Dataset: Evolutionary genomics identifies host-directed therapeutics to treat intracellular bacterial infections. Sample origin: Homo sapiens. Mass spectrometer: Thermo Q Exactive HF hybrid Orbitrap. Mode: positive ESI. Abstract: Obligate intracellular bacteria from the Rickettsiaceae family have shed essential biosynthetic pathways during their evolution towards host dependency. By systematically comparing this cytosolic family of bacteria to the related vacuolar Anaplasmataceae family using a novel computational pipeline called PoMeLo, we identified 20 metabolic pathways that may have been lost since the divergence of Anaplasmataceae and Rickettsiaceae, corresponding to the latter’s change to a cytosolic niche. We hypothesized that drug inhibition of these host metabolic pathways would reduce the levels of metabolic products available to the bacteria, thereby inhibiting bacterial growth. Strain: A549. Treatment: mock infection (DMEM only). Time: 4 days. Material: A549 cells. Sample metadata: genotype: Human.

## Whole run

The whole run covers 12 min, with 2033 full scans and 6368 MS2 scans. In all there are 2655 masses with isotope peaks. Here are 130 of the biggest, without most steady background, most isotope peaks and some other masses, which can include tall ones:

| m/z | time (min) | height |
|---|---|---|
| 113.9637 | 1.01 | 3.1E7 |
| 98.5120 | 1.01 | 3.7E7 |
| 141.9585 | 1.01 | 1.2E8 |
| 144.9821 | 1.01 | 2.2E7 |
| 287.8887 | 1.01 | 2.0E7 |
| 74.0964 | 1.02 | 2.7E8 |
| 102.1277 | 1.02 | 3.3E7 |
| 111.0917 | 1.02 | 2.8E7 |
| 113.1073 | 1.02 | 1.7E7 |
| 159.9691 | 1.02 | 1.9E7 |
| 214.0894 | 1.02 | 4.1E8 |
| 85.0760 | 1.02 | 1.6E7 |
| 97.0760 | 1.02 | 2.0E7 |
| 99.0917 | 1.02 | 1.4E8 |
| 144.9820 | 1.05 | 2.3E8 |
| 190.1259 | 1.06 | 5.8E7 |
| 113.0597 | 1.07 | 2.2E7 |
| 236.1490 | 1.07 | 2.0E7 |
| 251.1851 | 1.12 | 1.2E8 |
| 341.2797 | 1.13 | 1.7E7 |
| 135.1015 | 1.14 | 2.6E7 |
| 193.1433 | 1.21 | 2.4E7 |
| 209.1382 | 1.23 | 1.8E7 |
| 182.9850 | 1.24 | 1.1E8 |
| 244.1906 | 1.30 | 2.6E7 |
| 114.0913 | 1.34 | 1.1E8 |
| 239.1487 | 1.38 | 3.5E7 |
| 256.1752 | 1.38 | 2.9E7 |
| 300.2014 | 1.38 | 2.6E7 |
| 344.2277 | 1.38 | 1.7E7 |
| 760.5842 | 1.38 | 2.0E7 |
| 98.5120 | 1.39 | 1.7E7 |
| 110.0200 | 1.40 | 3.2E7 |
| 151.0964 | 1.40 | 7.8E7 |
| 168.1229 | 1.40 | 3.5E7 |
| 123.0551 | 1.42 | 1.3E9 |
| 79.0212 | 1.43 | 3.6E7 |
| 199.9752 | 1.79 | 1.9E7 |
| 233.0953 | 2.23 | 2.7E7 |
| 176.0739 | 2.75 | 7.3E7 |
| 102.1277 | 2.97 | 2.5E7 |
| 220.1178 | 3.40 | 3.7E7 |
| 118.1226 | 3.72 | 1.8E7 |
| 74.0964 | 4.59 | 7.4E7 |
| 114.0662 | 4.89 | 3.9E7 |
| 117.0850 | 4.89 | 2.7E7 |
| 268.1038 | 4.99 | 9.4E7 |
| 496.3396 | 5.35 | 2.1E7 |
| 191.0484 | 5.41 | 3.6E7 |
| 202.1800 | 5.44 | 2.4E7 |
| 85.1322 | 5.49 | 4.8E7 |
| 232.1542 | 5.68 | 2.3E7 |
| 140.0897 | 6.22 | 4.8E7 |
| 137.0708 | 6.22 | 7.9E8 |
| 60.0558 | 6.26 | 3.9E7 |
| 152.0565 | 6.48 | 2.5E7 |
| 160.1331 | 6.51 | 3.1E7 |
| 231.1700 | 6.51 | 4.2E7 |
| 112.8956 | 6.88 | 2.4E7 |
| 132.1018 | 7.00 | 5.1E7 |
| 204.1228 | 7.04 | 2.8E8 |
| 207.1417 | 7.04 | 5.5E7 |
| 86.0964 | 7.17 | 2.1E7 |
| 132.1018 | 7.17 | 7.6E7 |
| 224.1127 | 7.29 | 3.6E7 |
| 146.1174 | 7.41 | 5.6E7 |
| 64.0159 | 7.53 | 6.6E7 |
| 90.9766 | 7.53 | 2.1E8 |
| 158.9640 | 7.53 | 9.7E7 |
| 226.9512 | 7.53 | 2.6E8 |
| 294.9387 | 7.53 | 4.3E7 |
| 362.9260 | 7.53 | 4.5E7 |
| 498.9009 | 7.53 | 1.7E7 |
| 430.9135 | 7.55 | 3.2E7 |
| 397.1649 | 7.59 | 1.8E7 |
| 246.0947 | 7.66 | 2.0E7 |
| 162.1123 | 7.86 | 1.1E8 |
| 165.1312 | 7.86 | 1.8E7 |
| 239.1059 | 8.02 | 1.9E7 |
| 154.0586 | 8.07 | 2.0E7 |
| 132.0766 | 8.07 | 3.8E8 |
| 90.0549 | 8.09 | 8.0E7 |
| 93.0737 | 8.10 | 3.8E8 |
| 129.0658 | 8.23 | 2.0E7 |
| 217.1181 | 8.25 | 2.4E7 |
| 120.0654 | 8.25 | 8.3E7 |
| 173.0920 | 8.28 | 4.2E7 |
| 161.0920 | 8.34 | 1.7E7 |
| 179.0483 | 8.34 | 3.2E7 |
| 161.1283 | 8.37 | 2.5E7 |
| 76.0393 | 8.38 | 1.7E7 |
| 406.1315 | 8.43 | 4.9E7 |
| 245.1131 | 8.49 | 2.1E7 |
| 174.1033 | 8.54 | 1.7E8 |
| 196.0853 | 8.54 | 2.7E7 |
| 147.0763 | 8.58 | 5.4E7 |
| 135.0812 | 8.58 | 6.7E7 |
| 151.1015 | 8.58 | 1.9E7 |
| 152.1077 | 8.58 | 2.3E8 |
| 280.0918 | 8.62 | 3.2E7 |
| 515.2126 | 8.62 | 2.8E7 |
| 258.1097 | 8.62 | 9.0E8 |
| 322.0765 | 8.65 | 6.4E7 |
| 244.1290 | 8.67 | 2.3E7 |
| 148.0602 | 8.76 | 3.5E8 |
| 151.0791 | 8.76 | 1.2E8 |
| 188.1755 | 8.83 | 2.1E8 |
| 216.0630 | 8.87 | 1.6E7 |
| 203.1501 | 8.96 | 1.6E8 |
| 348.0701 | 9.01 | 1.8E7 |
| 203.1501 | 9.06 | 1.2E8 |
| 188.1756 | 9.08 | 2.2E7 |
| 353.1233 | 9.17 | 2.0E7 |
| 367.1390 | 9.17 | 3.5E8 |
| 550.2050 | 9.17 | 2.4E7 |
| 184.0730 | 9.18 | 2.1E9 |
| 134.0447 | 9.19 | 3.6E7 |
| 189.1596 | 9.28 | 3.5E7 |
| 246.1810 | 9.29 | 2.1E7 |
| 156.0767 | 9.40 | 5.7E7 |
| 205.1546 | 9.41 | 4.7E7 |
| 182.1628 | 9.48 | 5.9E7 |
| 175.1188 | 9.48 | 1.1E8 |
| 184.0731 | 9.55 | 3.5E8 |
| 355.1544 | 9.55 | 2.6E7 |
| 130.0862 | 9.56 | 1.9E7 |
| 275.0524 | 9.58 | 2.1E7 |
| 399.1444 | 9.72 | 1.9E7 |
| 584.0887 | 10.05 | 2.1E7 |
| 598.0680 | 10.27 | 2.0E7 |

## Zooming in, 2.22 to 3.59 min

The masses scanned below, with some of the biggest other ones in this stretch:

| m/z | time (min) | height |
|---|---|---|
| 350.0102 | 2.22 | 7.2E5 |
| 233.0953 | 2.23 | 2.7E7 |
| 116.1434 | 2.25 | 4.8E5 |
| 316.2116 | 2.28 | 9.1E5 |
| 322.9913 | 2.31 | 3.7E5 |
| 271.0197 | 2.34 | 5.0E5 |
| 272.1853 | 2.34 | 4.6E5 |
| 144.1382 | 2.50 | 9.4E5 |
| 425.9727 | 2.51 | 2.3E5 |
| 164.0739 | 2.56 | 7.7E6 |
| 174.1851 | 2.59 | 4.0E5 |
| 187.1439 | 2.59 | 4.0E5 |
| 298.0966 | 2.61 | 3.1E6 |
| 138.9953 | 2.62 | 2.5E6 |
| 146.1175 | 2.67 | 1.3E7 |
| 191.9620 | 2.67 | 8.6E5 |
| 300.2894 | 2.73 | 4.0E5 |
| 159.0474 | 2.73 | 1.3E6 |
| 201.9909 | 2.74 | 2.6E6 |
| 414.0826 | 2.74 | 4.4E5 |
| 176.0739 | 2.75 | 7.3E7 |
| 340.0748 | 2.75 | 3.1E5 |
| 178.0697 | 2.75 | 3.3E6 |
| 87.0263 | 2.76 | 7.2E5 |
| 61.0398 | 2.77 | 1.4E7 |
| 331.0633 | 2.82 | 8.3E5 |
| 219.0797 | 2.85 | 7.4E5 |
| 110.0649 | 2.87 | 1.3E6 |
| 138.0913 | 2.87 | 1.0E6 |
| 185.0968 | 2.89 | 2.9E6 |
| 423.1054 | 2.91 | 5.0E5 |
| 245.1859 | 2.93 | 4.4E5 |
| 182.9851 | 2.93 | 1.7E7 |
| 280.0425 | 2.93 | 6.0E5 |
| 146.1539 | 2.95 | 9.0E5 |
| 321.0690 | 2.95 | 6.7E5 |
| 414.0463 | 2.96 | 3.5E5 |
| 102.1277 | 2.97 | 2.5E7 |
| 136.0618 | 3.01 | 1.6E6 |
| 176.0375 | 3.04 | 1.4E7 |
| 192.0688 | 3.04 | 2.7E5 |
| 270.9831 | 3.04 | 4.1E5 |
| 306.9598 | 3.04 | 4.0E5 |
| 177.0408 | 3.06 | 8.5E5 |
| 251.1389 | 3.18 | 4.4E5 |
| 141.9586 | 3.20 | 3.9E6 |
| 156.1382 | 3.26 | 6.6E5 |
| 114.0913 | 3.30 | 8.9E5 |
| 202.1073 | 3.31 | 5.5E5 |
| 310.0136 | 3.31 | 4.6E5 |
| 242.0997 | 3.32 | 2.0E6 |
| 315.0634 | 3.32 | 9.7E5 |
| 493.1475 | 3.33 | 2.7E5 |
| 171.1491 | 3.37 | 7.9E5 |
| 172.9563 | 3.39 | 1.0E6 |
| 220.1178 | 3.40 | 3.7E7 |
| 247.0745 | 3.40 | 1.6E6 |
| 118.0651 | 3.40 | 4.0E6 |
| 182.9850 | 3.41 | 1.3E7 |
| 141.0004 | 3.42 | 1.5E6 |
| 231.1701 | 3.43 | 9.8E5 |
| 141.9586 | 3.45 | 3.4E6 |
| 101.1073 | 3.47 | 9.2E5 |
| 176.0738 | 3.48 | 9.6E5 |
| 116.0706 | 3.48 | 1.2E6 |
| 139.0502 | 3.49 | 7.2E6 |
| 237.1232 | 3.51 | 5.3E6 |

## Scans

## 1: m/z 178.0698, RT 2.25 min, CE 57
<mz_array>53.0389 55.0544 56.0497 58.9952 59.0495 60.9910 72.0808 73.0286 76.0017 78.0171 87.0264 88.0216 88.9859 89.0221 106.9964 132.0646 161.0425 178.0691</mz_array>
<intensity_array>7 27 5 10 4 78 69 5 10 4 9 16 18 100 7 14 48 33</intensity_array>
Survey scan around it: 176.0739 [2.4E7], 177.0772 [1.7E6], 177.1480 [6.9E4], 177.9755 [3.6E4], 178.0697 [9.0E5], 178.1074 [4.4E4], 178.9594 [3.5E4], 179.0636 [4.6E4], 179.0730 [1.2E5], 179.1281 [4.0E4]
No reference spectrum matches. Formula: undetermined. Neutral losses: NH3 to 161.0425, CH2O2 to 132.0646. By mass alone: 72.0808 C4H10N+, 53.0389 C4H5+.

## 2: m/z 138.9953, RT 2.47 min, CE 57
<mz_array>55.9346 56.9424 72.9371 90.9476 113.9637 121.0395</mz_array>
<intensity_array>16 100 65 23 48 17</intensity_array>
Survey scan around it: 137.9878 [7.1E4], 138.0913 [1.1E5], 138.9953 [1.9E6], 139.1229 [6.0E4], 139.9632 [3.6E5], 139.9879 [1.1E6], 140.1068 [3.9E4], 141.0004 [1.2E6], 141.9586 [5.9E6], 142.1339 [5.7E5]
Likely inorganic or metal-containing ion.

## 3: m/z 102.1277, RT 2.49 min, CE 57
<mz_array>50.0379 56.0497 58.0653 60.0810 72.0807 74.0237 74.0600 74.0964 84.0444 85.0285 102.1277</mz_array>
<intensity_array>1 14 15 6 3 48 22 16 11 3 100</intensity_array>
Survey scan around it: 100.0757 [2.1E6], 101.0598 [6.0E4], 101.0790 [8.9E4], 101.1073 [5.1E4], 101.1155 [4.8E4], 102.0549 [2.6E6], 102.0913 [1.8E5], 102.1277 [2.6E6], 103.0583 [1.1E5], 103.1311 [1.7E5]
Composition C6H16N+; not identified further. The spectrum may be mixed.

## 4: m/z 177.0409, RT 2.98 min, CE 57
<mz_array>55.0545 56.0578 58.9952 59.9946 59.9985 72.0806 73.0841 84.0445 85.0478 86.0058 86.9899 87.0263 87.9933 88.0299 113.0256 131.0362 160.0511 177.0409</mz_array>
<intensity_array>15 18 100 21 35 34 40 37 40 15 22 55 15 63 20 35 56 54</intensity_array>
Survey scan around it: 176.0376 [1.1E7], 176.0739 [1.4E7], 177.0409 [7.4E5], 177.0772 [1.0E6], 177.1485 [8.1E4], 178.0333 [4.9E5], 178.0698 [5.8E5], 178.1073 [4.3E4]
Composition C6H10NO3S+; not identified further. The selected precursor is its M+1 isotope peak. The spectrum may be mixed.

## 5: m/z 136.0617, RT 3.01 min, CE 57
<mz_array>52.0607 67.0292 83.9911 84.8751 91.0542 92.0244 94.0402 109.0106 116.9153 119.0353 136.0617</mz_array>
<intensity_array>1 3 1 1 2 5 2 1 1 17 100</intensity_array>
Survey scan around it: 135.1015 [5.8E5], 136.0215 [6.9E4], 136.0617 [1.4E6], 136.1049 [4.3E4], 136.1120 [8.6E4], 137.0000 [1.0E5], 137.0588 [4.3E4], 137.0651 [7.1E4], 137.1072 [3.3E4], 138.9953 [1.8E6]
Composition C5H6N5+; not identified further. Class: Imidazopyrimidines.
Peak assignments: 136.0617 C5H6N5+ precursor; 119.0353 C5H3N4+ (loss of NH3); 94.0402 C4H4N3+ (loss of CH2N2); 92.0244 C4H2N3+ (loss of CH4N2); 67.0292 C3H3N2+ (loss of C2H3N3)

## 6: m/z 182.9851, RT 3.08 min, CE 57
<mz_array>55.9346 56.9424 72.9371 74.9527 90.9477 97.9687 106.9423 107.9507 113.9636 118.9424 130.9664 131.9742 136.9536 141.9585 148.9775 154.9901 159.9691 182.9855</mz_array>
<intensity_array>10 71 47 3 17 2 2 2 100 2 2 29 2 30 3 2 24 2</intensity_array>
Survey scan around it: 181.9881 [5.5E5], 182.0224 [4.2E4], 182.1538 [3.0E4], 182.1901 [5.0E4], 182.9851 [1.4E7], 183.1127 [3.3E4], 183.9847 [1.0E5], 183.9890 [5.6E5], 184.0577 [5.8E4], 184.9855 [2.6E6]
Likely inorganic or metal-containing ion.

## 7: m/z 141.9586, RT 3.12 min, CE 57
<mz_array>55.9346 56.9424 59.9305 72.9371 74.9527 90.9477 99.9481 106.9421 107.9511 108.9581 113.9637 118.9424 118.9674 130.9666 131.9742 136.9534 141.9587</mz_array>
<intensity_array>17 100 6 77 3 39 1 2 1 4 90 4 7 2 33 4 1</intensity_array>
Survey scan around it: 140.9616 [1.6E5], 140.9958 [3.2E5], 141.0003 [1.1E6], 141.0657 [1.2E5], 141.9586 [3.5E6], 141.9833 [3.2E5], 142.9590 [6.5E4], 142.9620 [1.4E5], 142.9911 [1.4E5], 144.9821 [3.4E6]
Likely inorganic or metal-containing ion.

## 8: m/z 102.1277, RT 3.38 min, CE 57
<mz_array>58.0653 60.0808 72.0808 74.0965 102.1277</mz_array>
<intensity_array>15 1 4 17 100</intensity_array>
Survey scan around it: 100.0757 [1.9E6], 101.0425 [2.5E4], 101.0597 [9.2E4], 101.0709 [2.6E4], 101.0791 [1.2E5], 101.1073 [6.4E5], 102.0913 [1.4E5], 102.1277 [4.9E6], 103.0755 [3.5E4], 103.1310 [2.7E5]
[M+H]+ of C6H15N, probably Triethylamine, CCN(CC)CC.
Peak assignments: 102.1277 C6H16N+ precursor; 74.0965 C4H12N+ (loss of C2H4); 72.0808 C4H10N+ (loss of C2H6); 58.0653 C3H8N+ (loss of C3H8)
Possible structures for C6H15N [M+H]+ (probability): Triethylamine, CCN(CC)CC (0.77); none of these (0.23)

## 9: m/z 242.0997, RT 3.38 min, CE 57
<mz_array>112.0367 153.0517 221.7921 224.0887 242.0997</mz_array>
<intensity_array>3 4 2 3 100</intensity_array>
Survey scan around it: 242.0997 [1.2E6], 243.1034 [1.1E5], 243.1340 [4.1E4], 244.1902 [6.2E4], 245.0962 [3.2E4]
[M+Na]+ of C9H17NO5, probably pantothenic acid, CC(C)(CO)C(O)C(=O)NCCC(=O)O.
Peak assignments: 242.0997 C9H17NNaO5+ precursor; 224.0887 C9H15NNaO4+ (loss of H2O); 153.0517 C6H10NaO3+ (loss of C3H7NO2); 112.0367 C3H7NNaO2+
Possible structures for C9H17NO5 [M+Na]+ (probability): pantothenic acid, CC(C)(CO)C(O)C(=O)NCCC(=O)O (0.84); none of these (0.16)

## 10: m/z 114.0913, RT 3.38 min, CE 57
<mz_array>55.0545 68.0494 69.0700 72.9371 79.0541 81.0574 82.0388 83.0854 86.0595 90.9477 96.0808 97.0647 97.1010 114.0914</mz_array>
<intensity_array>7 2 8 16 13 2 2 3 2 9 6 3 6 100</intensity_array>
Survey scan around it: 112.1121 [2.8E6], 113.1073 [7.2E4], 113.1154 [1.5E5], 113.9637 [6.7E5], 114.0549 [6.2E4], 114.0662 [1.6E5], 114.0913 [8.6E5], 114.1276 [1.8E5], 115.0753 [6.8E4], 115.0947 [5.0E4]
Composition C6H12NO+; not identified further. The spectrum may be mixed.
Peak assignments: 114.0914 C6H12NO+ precursor; 97.0647 C6H9O+ (loss of NH3); 96.0808 C6H10N+ (loss of H2O); 86.0595 C4H8NO+ (loss of C2H4); 79.0541 C6H7+ (loss of H2O + NH3); 69.0700 C5H9+ (loss of CH3NO); 68.0494 C4H6N+ (loss of C2H6O); 55.0545 C4H7+ (loss of C2H5NO)

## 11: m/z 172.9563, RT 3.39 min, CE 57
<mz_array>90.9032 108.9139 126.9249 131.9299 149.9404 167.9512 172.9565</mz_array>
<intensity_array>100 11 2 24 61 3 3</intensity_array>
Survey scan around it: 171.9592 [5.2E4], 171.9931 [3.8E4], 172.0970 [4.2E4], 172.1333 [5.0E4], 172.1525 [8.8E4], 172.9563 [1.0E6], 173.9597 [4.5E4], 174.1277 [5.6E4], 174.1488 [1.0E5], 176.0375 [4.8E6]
Likely inorganic or metal-containing ion.

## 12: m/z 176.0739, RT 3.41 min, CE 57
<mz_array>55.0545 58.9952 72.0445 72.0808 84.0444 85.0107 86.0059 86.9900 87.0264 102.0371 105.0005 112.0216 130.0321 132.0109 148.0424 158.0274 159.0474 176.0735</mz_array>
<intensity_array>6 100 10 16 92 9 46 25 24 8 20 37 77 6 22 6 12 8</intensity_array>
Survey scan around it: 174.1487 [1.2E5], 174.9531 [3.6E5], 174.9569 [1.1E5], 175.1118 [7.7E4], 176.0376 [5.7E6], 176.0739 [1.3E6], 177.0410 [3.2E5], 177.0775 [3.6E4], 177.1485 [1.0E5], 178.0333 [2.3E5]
Likely formula C7H13NO2S ([M+H]+, ion C7H14NO2S+). The spectrum may be mixed.
Peak assignments: 176.0735 C7H14NO2S+ precursor; 159.0474 C7H11O2S+ (loss of NH3); 148.0424 C5H10NO2S+ (loss of C2H4); 132.0109 C4H6NO2S+ (loss of C3H8); 130.0321 C5H8NOS+ (loss of C2H6O); 112.0216 C5H6NS+; 105.0005 C3H5O2S+ (loss of C4H9N); 102.0371 C4H8NS+ (loss of C3H6O2); 87.0264 C4H7S+ (loss of C3H7NO2); 86.9900 C3H3OS+ (loss of C4H11NO); 86.0059 C3H4NS+ (loss of C4H10O2); 85.0107 C4H5S+ (loss of C3H9NO2); 84.0444 C4H6NO+ (loss of C3H8OS); 72.0808 C4H10N+; 72.0445 C3H6NO+; 58.9952 C2H3S+; 55.0545 C4H7+
Possible structures for C7H13NO2S [M+H]+ (probability): 2-propyl-1,3-thiazolidine-4-carboxylic acid, CCCC1NC(C(=O)O)CS1 (0.18); 2-propan-2-yl-1,3-thiazolidine-4-carboxylic acid, CC(C)C1NC(C(=O)O)CS1 (0.07); none of these (0.75)

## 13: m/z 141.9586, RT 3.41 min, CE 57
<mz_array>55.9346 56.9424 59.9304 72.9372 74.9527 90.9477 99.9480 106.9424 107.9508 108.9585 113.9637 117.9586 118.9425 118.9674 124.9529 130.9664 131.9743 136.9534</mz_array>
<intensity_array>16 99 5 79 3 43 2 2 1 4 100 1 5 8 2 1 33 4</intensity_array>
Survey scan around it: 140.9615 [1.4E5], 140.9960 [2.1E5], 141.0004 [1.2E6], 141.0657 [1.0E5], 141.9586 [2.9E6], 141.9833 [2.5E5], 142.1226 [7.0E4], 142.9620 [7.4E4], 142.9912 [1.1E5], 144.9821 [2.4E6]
Likely inorganic or metal-containing ion.

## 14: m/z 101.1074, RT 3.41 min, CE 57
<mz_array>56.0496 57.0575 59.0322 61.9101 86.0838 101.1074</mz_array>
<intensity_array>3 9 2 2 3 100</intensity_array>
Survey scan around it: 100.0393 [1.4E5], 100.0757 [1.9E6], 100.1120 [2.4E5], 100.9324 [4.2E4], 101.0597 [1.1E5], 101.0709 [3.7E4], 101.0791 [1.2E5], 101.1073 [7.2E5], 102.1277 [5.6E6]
Likely formula C5H12N2 ([M+H]+, ion C5H13N2+).
Peak assignments: 101.1074 C5H13N2+ precursor; 56.0496 C3H6N+ (loss of C2H7N)
Possible structures (probability): dimethylaminomethylidene(dimethyl)azanium, CN(C)C=[N+](C)C as [M]+ (0.11); (1-methylpyrrolidin-1-ium-1-yl)azanide, C[N+]1([NH-])CCCC1 as [M+H]+ (0.05); none of these (0.84)

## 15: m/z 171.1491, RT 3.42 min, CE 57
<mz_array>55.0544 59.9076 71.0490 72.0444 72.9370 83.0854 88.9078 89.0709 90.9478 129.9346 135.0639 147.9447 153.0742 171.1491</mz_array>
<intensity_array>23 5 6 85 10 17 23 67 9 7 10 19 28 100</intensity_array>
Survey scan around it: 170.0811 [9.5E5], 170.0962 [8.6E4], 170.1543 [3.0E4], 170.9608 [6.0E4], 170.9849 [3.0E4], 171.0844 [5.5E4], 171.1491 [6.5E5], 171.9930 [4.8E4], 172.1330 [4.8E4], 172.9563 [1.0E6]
[M+H]+ of C9H18N2O; best candidate, uncertain: 3-Cyclohexyl-1,1-dimethylurea, CN(C)C(=O)NC1CCCCC1.
Peak assignments: 171.1491 C9H19N2O+ precursor; 89.0709 C3H9N2O+ (loss of C6H10); 83.0854 C6H11+ (loss of C3H8N2O); 72.0444 C3H6NO+ (loss of C6H13N); 71.0490 C4H7O+; 55.0544 C4H7+
Possible structures for C9H18N2O [M+H]+ (probability): 3-Cyclohexyl-1,1-dimethylurea, CN(C)C(=O)NC1CCCCC1 (0.70); none of these (0.30)

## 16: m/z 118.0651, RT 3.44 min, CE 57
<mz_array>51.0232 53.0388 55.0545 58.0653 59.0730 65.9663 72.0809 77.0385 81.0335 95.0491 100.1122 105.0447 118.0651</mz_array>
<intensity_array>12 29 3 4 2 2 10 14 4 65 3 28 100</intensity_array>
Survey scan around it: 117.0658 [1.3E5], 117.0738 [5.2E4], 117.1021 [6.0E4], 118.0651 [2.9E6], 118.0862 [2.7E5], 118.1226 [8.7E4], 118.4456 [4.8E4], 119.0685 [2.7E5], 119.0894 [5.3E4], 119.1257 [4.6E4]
Composition C8H8N+; not identified further.

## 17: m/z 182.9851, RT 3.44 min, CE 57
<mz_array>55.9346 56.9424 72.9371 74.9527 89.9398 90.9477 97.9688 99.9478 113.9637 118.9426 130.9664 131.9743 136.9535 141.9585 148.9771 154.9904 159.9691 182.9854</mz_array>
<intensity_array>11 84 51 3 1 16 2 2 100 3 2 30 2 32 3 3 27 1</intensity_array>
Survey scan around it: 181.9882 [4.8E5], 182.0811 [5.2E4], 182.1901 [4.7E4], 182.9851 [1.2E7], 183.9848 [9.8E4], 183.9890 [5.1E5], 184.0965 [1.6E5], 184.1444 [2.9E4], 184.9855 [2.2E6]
Likely inorganic or metal-containing ion.

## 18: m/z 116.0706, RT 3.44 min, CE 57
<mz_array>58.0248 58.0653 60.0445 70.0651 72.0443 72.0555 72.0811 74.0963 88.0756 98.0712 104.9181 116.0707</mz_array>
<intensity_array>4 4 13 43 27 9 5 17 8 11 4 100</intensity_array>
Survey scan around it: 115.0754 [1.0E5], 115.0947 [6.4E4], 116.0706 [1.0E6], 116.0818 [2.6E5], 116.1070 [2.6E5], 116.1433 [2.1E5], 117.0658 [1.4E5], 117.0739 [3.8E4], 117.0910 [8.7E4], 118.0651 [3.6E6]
[M+H]+ of C5H9NO2; a weak lead is Proline, O=C(O)C1CCCN1 or something close to it. Class: Carboxylic acids and derivatives.
Peak assignments: 116.0707 C5H10NO2+ precursor; 88.0756 C4H10NO+ (loss of CO); 72.0811 C4H10N+ (loss of CO2); 72.0443 C3H6NO+ (loss of C2H4O); 70.0651 C4H8N+ (loss of CH2O2); 60.0445 C2H6NO+ (loss of C3H4O); 58.0653 C3H8N+ (loss of C2H2O2)
Possible structures for C5H9NO2 [M+H]+ (probability): Proline, O=C(O)C1CCCN1 (0.37); none of these (0.63)

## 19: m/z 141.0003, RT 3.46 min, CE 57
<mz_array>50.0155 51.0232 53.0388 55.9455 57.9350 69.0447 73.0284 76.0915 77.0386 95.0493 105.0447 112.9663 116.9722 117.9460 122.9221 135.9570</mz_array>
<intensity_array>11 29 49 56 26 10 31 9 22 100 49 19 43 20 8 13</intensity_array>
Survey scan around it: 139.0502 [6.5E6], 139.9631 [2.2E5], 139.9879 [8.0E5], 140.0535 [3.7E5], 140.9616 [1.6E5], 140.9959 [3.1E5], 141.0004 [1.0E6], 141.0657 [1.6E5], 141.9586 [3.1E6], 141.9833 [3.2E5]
Composition C6H5O2S+; not identified further. Some main peaks are unassigned, so the spectrum may be mixed.

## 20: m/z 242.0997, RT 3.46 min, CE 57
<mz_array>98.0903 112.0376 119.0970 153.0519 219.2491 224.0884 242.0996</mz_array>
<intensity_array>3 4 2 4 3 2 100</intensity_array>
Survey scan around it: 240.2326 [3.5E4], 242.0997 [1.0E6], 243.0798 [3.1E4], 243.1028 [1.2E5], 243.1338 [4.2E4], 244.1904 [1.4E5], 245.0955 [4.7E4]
[M+Na]+ of C9H17NO5; a weak lead is pantothenic acid, CC(C)(CO)C(O)C(=O)NCCC(=O)O or something close to it.
Peak assignments: 242.0996 C9H17NNaO5+ precursor; 224.0884 C9H15NNaO4+ (loss of H2O); 153.0519 C6H10NaO3+ (loss of C3H7NO2); 112.0376 C3H7NNaO2+
Possible structures for C9H17NO5 [M+Na]+ (probability): pantothenic acid, CC(C)(CO)C(O)C(=O)NCCC(=O)O (0.48); CC(C)(CO)C(O)C(=O)OCCC(N)=O (0.03); none of these (0.49)

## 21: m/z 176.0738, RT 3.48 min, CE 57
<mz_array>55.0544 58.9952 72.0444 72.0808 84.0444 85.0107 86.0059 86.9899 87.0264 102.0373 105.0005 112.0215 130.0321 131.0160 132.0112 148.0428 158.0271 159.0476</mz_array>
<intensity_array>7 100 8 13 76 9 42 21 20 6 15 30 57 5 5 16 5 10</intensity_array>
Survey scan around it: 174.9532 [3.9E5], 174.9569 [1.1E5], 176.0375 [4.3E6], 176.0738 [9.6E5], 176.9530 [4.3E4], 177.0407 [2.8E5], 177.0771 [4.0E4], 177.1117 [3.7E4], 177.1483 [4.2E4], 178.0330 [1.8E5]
Likely formula C7H13NO2S ([M+H]+, ion C7H14NO2S+). Class: Carboxylic acids and derivatives. The spectrum may be mixed.
Peak assignments: 159.0476 C7H11O2S+ (loss of NH3); 148.0428 C5H10NO2S+ (loss of C2H4); 132.0112 C4H6NO2S+ (loss of C3H8); 131.0160 C5H7O2S+ (loss of C2H7N); 130.0321 C5H8NOS+ (loss of C2H6O); 112.0215 C5H6NS+; 105.0005 C3H5O2S+ (loss of C4H9N); 102.0373 C4H8NS+ (loss of C3H6O2); 87.0264 C4H7S+ (loss of C3H7NO2); 86.9899 C3H3OS+ (loss of C4H11NO); 86.0059 C3H4NS+ (loss of C4H10O2); 85.0107 C4H5S+ (loss of C3H9NO2); 84.0444 C4H6NO+ (loss of C3H8OS); 72.0808 C4H10N+; 72.0444 C3H6NO+; 58.9952 C2H3S+; 55.0544 C4H7+
Possible structures for C7H13NO2S [M+H]+ (probability): 2-propyl-1,3-thiazolidine-4-carboxylic acid, CCCC1NC(C(=O)O)CS1 (0.18); 2-propan-2-yl-1,3-thiazolidine-4-carboxylic acid, CC(C)C1NC(C(=O)O)CS1 (0.07); none of these (0.75)

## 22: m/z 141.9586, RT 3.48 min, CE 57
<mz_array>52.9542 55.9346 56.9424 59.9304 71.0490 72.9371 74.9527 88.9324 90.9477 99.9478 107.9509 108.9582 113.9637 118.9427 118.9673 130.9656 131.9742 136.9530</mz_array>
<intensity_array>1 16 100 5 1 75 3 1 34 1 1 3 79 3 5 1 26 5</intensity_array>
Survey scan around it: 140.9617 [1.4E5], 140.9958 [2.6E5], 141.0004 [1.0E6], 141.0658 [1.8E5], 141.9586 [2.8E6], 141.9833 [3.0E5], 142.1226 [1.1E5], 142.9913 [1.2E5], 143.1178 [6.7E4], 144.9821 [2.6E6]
Likely inorganic or metal-containing ion.

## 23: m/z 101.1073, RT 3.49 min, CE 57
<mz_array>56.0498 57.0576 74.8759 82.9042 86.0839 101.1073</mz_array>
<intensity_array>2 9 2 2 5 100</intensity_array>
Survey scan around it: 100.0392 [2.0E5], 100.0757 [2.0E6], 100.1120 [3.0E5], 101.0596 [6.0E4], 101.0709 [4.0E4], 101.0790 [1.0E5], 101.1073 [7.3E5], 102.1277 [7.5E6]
Likely formula C5H12N2 ([M+H]+, ion C5H13N2+).
Peak assignments: 101.1073 C5H13N2+ precursor; 56.0498 C3H6N+ (loss of C2H7N)
Possible structures (probability): dimethylaminomethylidene(dimethyl)azanium, CN(C)C=[N+](C)C as [M]+ (0.10); 1,1-dimethyl-2-prop-1-en-2-ylhydrazine, C=C(C)NN(C)C as [M+H]+ (0.06); 1,2,3,3-tetramethyldiaziridine, CN1N(C)C1(C)C as [M+H]+ (0.06); 1-ethenyl-2-ethyl-1-methylhydrazine, C=CN(C)NCC as [M+H]+ (0.05); 1-ethyl-2-prop-1-en-2-ylhydrazine, C=C(C)NNCC as [M+H]+ (0.04); none of these (0.69)

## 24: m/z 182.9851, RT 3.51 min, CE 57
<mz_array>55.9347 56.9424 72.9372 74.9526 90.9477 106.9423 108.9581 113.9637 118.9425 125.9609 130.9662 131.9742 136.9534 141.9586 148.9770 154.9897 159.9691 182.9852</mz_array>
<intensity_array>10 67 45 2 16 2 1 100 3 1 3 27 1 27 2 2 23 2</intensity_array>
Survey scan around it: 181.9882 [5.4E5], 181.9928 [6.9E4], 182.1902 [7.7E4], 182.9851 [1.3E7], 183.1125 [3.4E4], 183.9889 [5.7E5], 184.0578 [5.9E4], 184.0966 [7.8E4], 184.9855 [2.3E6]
Likely inorganic or metal-containing ion.

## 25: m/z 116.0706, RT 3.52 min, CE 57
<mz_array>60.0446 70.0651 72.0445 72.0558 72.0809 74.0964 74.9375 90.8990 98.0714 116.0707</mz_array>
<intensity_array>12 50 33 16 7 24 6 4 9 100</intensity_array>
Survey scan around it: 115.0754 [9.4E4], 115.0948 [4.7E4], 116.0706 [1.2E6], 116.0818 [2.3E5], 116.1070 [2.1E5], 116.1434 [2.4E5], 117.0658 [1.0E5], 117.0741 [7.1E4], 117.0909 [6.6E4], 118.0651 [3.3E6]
[M+H]+ of C5H9NO2; a weak lead is Proline, O=C(O)C1CCCN1 or something close to it. Class: Carboxylic acids and derivatives.
Peak assignments: 116.0707 C5H10NO2+ precursor; 72.0809 C4H10N+ (loss of CO2); 72.0445 C3H6NO+ (loss of C2H4O); 70.0651 C4H8N+ (loss of CH2O2); 60.0446 C2H6NO+ (loss of C3H4O)
Possible structures for C5H9NO2 [M+H]+ (probability): Proline, O=C(O)C1CCCN1 (0.37); none of these (0.63)

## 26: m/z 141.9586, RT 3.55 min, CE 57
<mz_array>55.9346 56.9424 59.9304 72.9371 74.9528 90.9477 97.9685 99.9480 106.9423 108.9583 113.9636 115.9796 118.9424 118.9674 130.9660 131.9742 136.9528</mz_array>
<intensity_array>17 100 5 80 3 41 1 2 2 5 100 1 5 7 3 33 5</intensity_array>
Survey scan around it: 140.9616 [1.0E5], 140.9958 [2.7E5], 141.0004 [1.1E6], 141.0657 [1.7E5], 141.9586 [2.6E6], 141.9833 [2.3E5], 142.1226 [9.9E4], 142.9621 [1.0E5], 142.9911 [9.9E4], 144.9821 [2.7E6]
Likely inorganic or metal-containing ion.

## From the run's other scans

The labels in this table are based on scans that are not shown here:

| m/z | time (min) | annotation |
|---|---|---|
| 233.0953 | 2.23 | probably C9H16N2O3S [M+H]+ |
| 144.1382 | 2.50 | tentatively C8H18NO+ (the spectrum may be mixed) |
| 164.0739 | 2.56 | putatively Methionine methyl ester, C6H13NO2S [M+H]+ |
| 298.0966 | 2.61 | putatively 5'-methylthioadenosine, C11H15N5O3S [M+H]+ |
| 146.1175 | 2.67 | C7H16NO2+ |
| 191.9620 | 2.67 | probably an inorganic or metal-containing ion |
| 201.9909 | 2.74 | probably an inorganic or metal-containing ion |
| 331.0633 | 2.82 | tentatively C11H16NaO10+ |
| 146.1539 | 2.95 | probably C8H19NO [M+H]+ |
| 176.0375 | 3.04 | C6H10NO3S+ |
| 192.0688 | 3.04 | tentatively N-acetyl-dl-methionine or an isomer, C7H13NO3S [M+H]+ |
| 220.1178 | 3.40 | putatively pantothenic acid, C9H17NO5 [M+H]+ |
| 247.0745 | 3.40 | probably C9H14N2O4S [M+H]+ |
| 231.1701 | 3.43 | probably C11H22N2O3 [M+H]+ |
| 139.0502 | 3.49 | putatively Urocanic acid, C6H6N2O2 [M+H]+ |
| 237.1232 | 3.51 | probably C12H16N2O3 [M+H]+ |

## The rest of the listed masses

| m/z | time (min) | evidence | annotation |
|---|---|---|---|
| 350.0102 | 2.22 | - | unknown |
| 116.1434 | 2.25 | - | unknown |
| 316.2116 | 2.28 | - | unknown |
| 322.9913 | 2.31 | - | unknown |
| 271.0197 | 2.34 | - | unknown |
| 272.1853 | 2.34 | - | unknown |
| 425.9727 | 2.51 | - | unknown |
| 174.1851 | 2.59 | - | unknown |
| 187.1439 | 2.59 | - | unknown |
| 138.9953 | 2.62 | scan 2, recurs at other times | probably an inorganic or metal-containing ion (perhaps background, or a peak's tail) |
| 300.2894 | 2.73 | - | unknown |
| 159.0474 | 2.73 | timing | probably [M+H-NH3]+ of the molecule that gives 176.0739 (C7H13NO2S) |
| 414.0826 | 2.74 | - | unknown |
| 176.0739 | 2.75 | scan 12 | probably C7H13NO2S [M+H]+ (the spectrum may be mixed) |
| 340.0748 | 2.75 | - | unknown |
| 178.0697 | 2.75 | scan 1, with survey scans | probably an isotope peak of 176.0739 |
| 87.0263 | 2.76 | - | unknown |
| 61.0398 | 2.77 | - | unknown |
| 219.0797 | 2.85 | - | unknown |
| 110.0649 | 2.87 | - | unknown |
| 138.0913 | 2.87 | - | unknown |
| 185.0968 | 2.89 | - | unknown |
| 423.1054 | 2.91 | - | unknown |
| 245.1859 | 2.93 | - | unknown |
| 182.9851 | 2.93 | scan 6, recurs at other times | probably an inorganic or metal-containing ion (perhaps background, or a peak's tail) |
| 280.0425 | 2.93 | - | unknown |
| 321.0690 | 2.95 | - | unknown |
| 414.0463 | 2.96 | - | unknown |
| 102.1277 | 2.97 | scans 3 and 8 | likely Triethylamine, C6H15N [M+H]+, usually a lab contaminant |
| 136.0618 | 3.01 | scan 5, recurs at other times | C5H6N5+ (perhaps background, or a peak's tail) |
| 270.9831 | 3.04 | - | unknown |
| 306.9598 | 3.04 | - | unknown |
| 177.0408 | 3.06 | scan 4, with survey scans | probably an isotope peak of 176.0375 |
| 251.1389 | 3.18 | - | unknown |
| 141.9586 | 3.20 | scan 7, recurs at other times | probably an inorganic or metal-containing ion (perhaps background, or a peak's tail) |
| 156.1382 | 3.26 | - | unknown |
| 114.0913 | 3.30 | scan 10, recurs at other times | C6H12NO+ (the spectrum may be mixed) (perhaps background, or a peak's tail) |
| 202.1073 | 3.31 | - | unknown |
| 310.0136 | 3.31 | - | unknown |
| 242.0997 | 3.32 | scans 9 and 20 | likely pantothenic acid, C9H17NO5 [M+Na]+ |
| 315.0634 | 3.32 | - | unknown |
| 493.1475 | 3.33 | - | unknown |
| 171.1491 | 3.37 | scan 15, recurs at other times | tentatively 3-Cyclohexyl-1,1-dimethylurea, C9H18N2O [M+H]+ (perhaps background, or a peak's tail) |
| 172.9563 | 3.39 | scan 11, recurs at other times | probably an inorganic or metal-containing ion (perhaps background, or a peak's tail) |
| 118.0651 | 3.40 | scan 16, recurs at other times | probably C8H8N+ (perhaps background, or a peak's tail) |
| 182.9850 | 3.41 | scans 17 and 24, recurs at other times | probably an inorganic or metal-containing ion (perhaps background, or a peak's tail) |
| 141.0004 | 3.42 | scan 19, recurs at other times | probably C6H5O2S+ (the spectrum may be mixed) (perhaps background, or a peak's tail) |
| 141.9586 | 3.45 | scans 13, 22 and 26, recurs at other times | probably an inorganic or metal-containing ion (perhaps background, or a peak's tail) |
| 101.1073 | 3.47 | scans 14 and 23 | probably C5H12N2 [M+H]+ |
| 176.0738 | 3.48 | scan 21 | probably C7H13NO2S [M+H]+ (the spectrum may be mixed) |
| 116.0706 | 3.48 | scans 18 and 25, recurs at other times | tentatively Proline or an isomer, C5H9NO2 [M+H]+ (perhaps background, or a peak's tail) |

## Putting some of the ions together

- At 2.75 min, 2 masses probably come from one molecule, C7H13NO2S: 176.0739 [M+H]+ and 159.0474 [M+H-NH3]+.